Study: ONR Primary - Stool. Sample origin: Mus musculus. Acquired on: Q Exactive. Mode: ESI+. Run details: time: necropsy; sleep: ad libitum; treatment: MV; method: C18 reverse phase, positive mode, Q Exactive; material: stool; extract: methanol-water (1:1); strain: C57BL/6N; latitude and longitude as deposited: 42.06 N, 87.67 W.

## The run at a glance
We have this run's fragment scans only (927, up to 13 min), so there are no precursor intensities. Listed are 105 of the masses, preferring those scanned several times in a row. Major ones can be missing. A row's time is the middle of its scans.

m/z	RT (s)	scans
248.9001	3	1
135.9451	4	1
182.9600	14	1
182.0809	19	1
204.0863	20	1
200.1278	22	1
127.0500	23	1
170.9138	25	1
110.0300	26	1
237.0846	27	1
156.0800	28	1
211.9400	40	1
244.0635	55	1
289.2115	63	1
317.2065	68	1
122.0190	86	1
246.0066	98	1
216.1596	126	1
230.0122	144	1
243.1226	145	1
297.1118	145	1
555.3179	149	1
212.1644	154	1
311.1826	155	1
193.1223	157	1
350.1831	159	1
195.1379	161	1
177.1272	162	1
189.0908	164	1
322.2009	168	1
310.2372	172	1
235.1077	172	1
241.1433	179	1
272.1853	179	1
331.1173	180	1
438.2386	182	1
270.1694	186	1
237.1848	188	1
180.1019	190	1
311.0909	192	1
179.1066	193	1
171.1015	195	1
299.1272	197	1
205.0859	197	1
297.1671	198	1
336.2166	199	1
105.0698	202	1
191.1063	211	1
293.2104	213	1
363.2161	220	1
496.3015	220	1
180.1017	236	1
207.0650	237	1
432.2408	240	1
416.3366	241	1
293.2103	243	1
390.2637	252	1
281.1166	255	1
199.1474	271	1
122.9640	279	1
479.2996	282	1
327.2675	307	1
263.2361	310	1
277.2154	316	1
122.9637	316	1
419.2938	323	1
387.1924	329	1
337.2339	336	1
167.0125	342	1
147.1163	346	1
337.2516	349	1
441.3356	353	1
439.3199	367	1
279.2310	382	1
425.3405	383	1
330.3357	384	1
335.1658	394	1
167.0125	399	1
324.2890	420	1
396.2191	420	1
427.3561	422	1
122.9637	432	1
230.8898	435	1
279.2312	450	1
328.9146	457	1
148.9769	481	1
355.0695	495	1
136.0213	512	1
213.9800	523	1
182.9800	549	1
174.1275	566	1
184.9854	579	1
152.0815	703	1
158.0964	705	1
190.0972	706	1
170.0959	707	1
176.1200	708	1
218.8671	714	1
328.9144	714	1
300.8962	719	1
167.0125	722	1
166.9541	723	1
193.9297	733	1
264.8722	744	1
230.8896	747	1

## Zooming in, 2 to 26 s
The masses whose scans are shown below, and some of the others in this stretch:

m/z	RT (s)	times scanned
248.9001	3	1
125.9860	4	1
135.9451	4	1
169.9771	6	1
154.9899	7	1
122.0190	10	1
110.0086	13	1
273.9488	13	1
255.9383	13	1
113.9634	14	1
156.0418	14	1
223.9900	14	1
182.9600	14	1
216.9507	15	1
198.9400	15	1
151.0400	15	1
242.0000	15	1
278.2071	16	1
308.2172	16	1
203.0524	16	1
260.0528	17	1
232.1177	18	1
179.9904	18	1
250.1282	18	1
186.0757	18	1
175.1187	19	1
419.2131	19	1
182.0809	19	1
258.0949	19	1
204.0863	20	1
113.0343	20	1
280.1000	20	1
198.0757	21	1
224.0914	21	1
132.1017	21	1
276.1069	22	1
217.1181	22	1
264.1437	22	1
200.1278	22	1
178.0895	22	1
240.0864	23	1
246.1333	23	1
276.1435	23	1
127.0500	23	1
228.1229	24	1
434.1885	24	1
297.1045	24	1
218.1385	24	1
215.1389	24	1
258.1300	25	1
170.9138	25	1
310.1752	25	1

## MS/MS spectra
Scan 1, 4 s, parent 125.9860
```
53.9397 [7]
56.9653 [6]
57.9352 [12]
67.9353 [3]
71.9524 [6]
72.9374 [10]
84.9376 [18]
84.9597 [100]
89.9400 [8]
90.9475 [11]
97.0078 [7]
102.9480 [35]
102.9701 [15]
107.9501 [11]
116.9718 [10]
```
Reads as inorganic or metal-containing ion.

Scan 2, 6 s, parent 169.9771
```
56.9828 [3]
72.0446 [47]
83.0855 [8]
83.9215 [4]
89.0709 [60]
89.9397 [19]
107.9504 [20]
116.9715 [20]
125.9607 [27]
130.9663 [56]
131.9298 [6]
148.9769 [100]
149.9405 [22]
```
Reads as inorganic or metal-containing ion.

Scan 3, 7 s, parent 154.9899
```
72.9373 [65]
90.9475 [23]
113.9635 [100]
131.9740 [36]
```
Reads as inorganic or metal-containing ion.

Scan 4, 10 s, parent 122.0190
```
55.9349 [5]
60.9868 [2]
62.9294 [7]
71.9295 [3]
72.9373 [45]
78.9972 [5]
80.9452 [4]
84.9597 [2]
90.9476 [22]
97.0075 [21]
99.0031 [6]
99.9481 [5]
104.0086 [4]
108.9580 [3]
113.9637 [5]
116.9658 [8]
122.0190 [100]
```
Reads as magnesium adduct ion (MgC3H7O2Na+). A better scan would help confirm this.

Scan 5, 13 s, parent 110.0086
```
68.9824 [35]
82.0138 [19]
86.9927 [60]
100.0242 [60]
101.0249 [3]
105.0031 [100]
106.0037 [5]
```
Reads as magnesium adduct ion (MgC3H4NO2+).

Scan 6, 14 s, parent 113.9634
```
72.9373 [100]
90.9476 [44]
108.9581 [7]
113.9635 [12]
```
Reads as inorganic or metal-containing ion.

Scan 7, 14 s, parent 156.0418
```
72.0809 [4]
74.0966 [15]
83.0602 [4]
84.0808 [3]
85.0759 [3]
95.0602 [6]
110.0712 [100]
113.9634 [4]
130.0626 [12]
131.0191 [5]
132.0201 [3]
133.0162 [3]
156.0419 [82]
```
Reads as inorganic or metal-containing ion. A better scan would help confirm this.

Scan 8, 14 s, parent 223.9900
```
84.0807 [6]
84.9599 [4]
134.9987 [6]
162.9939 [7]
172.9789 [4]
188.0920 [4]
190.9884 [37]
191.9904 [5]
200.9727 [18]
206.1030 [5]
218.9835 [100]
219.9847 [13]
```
Reads as metal adduct ion.

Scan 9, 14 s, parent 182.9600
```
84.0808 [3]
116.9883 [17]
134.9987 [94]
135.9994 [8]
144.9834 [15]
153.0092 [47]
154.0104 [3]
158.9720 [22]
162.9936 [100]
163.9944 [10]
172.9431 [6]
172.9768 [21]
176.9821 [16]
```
Reads as calcium adduct ion (CaC6H2NO2Na+).

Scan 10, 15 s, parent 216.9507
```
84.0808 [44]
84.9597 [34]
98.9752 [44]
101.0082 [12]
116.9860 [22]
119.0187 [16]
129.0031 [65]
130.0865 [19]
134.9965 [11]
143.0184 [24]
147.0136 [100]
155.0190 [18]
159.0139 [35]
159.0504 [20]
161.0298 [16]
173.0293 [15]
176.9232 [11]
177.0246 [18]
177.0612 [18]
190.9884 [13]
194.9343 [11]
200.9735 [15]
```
Reads as inorganic or metal-containing ion. A better scan would help confirm this.

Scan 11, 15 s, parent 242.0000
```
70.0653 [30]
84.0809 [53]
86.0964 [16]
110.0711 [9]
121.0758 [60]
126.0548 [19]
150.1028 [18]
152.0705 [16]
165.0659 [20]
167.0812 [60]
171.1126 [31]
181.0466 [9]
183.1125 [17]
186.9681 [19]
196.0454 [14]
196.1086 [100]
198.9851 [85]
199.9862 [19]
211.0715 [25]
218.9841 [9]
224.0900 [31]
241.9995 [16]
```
Reads as inorganic or metal-containing ion. A better scan would help confirm this.

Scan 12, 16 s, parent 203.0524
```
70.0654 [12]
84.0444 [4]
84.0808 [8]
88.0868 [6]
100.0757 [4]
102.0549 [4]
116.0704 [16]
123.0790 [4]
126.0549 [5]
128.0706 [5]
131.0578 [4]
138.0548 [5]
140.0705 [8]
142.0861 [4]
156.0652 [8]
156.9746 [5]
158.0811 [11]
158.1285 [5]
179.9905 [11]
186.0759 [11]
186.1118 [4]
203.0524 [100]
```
Low-mass fragments fit 138.0548 C7H8NO2+, 126.0549 C6H8NO2+, 84.0444 C4H6NO+. No confident formula. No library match.

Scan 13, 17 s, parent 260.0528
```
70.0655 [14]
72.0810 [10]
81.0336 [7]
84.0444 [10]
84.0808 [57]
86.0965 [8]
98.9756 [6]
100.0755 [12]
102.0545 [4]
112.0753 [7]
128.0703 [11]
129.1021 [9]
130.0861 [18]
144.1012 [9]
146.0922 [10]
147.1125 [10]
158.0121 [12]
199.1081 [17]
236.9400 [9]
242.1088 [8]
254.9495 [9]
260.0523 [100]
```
Tentative composition C8H15KNO6+. Another ion of the same compound would help confirm this.
Peak assignments: 260.0523 precursor; 130.0861 C6H12NO2+; 128.0703 C6H10NO2+; 112.0753 C6H10NO+; 102.0545 C4H8NO2+; 100.0755 C5H10NO+; 86.0965 C5H12N+; 84.0808 C5H10N+; 84.0444 C4H6NO+; 81.0336 C5H5O+; 72.0810 C4H10N+; 70.0655 C4H8N+

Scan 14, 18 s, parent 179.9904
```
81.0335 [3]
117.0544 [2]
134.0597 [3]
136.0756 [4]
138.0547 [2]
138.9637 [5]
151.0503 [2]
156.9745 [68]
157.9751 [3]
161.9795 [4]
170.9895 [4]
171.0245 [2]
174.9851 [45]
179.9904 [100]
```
Reads as inorganic or metal-containing ion.

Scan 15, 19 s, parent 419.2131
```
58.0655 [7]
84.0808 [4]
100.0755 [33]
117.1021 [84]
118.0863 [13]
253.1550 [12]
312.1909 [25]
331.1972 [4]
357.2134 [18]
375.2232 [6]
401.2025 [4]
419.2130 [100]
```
Tentative composition C17H31N4O8+.
Peak assignments: 419.2130 precursor; 401.2025 C17H29N4O7+ (H2O lost); 375.2232 C16H31N4O6+ (CO2 lost); 357.2134 C16H29N4O5+ (CH2O3 lost); 331.1972 C14H27N4O5+ (C3H4O3 lost); 312.1909 C15H26N3O4+; 253.1550 C13H21N2O3+; 118.0863 C5H12NO2+; 117.1021 C5H13N2O+; 100.0755 C5H10NO+; 84.0808 C5H10N+; 58.0655 C3H8N+

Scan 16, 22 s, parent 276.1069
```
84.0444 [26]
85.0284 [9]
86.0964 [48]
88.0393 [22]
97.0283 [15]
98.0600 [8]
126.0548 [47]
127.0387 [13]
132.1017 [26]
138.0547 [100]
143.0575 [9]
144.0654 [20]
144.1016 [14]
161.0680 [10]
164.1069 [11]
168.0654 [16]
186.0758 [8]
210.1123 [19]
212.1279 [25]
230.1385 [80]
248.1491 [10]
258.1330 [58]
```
The ion is C11H18NO7+.
Peak assignments: 186.0758 C8H12NO4+ (C3H6O3 lost); 168.0654 C8H10NO3+; 164.1069 C10H14NO+; 144.1016 C7H14NO2+; 144.0654 C6H10NO3+; 138.0547 C7H8NO2+; 132.1017 C6H14NO2+; 127.0387 C6H7O3+; 126.0548 C6H8NO2+; 98.0600 C5H8NO+; 97.0283 C5H5O2+; 88.0393 C3H6NO2+; 86.0964 C5H12N+; 85.0284 C4H5O2+; 84.0444 C4H6NO+
Possible structures (probability): CC(O)=NC1C2OCC(O2)C(O)C1OC(C)C(=O)O as [M+H]+ (0.18); N-Acetylmuramic Acid, CC(=O)NC1C(O)OC(CO)C(O)C1OC(C)C(=O)O as [M+H-H2O]+ (0.16); not listed (0.66)

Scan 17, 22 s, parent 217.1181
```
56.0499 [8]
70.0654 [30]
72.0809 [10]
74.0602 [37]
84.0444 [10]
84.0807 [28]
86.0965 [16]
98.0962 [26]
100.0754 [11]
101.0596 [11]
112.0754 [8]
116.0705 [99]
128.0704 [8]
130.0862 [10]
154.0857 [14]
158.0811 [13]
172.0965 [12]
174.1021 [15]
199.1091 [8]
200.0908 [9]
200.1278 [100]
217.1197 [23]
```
Ion C9H17N2O4+, likely [M+H]+ of C9H16N2O4; structure open. Likely class: Carboxylic acids and derivatives.
Peak assignments: 217.1197 precursor; 200.0908 C9H14NO4+ (NH3 lost); 172.0965 C8H14NO3+ (CH3NO lost); 158.0811 C7H12NO3+ (C2H5NO lost); 154.0857 C8H12NO2+ (CH5NO2 lost); 130.0862 C6H12NO2+ (C3H5NO2 lost); 128.0704 C6H10NO2+ (C3H7NO2 lost); 116.0705 C5H10NO2+; 112.0754 C6H10NO+; 101.0596 C5H9O2+; 100.0754 C5H10NO+; 98.0962 C6H12N+; 86.0965 C5H12N+; 84.0807 C5H10N+; 84.0444 C4H6NO+; 74.0602 C3H8NO+; 72.0809 C4H10N+; 70.0654 C4H8N+; 56.0499 C3H6N+
Possible structures for C9H16N2O4 [M+H]+ (probability): H-thr-pro-oh, CC(O)C(N)C(=O)N1CCCC1C(=O)O (0.46); not listed (0.54)

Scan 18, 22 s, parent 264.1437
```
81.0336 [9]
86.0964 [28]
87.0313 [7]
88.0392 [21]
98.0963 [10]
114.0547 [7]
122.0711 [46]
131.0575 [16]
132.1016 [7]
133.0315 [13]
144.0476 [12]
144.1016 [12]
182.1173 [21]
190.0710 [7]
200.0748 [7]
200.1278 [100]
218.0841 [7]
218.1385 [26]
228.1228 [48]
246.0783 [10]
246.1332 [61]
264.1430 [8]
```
Ion C11H22NO6+, likely [M+H]+ of C11H21NO6; structure open. Likely class: Carboxylic acids and derivatives.
Peak assignments: 264.1430 precursor; 246.1332 C11H20NO5+ (H2O lost); 228.1228 C11H18NO4+ (2 H2O lost); 218.1385 C10H20NO4+ (CH2O2 lost); 200.1278 C10H18NO3+ (CH2O2 + H2O lost); 190.0710 C7H12NO5+ (C4H10O lost); 182.1173 C10H16NO2+; 144.1016 C7H14NO2+; 132.1016 C6H14NO2+; 114.0547 C5H8NO2+; 98.0963 C6H12N+; 88.0392 C3H6NO2+; 86.0964 C5H12N+; 81.0336 C5H5O+
Possible structures for C11H21NO6 [M+H]+ (probability): CC(C)CC(NCC(=O)C(O)C(O)CO)C(=O)O (0.19); CC(C)CC(NCC1(O)OCC(O)C1O)C(=O)O (in silico) (0.06); not listed (0.75)

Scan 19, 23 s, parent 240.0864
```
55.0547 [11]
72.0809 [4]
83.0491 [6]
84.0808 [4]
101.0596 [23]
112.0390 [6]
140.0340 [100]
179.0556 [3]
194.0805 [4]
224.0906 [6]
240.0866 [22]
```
Ion C11H14NO5+, likely [M+H]+ of C11H13NO5; structure open. Likely class: Pyridines and derivatives.
Peak assignments: 240.0866 precursor; 194.0805 C10H12NO3+ (CH2O2 lost); 140.0340 C6H6NO3+; 112.0390 C5H6NO2+; 101.0596 C5H9O2+; 83.0491 C5H7O+; 55.0547 C4H7+

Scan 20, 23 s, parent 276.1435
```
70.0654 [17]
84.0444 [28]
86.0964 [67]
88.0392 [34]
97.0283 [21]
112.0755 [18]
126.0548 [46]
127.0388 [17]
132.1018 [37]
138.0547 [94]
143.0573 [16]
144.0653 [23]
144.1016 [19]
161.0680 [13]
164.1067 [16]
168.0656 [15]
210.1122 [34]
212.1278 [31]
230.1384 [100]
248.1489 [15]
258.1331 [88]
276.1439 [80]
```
The ion is C12H22NO6+. Likely class: Carboxylic acids and derivatives.
Peak assignments: 276.1439 precursor; 258.1331 C12H20NO5+ (H2O lost); 248.1489 C11H22NO5+ (CO lost); 230.1384 C11H20NO4+ (CH2O2 lost); 212.1278 C11H18NO3+ (CH2O2 + H2O lost); 210.1122 C11H16NO3+; 164.1067 C10H14NO+; 144.1016 C7H14NO2+; 144.0653 C6H10NO3+; 138.0547 C7H8NO2+; 132.1018 C6H14NO2+; 127.0388 C6H7O3+; 126.0548 C6H8NO2+; 112.0755 C6H10NO+; 97.0283 C5H5O2+; 88.0392 C3H6NO2+; 86.0964 C5H12N+; 84.0444 C4H6NO+; 70.0654 C4H8N+
Possible structures for C12H23NO7 [M+H-H2O]+ (probability): CC(C)CC(NC(C=O)C(O)C(O)C(O)CO)C(=O)O (0.25); CC(C)CC(NCC(=O)C(O)C(O)C(O)CO)C(=O)O (0.06); not listed (0.69)

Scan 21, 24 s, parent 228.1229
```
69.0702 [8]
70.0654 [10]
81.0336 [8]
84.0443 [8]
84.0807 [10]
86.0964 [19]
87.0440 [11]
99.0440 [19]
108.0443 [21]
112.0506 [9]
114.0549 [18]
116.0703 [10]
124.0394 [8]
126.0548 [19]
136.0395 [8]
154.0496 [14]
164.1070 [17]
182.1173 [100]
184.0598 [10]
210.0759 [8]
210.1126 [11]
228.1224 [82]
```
Elutes with scan 18, and the two masses fit one molecule, C11H21NO6, as [M+H]+ there and [M+H-2H2O]+ here. The ion is then C11H18NO4+.
Peak assignments: 228.1224 precursor; 210.1126 C11H16NO3+ (H2O lost); 184.0598 C8H10NO4+ (C3H8 lost); 182.1173 C10H16NO2+ (CH2O2 lost); 164.1070 C10H14NO+ (CH2O2 + H2O lost); 154.0496 C7H8NO3+ (C4H10O lost); 126.0548 C6H8NO2+; 124.0394 C6H6NO2+; 116.0703 C5H10NO2+; 114.0549 C5H8NO2+; 108.0443 C6H6NO+; 99.0440 C5H7O2+; 87.0440 C4H7O2+; 86.0964 C5H12N+; 84.0807 C5H10N+; 84.0443 C4H6NO+; 81.0336 C5H5O+; 70.0654 C4H8N+; 69.0702 C5H9+

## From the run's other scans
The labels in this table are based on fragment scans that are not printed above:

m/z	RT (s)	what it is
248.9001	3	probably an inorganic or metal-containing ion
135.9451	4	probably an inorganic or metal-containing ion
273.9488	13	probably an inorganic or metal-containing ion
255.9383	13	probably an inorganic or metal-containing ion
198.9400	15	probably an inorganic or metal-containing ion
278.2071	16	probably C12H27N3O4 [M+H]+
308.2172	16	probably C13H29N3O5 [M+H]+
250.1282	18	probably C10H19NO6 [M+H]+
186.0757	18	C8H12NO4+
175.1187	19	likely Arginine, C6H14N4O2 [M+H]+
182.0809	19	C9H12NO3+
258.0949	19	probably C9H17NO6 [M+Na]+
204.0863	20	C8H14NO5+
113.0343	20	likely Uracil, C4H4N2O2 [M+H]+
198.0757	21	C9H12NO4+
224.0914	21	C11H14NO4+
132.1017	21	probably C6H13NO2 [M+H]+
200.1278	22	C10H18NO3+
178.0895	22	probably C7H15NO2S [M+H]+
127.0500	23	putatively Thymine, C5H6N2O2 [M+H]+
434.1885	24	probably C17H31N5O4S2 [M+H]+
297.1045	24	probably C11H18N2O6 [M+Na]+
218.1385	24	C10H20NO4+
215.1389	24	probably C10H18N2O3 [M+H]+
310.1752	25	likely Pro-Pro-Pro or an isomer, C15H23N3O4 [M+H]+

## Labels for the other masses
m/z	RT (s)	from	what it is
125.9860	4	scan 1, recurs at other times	probably an inorganic or metal-containing ion (perhaps background, or a peak's tail)
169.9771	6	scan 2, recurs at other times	probably an inorganic or metal-containing ion (perhaps background, or a peak's tail)
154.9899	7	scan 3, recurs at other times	probably an inorganic or metal-containing ion (perhaps background, or a peak's tail)
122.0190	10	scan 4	probably a magnesium adduct ion
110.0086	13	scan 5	probably a magnesium adduct ion
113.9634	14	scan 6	probably an inorganic or metal-containing ion
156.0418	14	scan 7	probably an inorganic or metal-containing ion
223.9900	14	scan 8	probably a metal adduct ion
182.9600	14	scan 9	probably a calcium adduct ion
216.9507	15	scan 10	probably an inorganic or metal-containing ion
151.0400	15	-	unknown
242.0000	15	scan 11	probably an inorganic or metal-containing ion
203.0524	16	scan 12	unknown
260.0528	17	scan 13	tentatively C8H15KNO6+
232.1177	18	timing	probably [M+H-H2O]+ of the molecule that gives 250.1282 (C10H19NO6)
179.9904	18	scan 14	probably an inorganic or metal-containing ion
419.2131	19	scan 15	tentatively C17H31N4O8+
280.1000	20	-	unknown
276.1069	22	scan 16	C11H18NO7+
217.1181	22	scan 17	probably C9H16N2O4 [M+H]+
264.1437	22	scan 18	probably C11H21NO6 [M+H]+
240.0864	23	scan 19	probably C11H13NO5 [M+H]+
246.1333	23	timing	probably [M+H-H2O]+ of the molecule that gives 264.1437 (C11H21NO6)
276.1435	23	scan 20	C12H22NO6+
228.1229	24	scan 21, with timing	probably [M+H-2H2O]+ of the molecule that gives 264.1437 (C11H21NO6)
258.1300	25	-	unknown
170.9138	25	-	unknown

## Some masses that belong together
- At 18 s, 2 masses probably come from one molecule, C10H19NO6: 250.1282 [M+H]+ and 232.1177 [M+H-H2O]+.
- At 22 s, 3 masses probably come from one molecule, C11H21NO6: 264.1437 [M+H]+, 246.1333 [M+H-H2O]+ and 228.1229 [M+H-2H2O]+.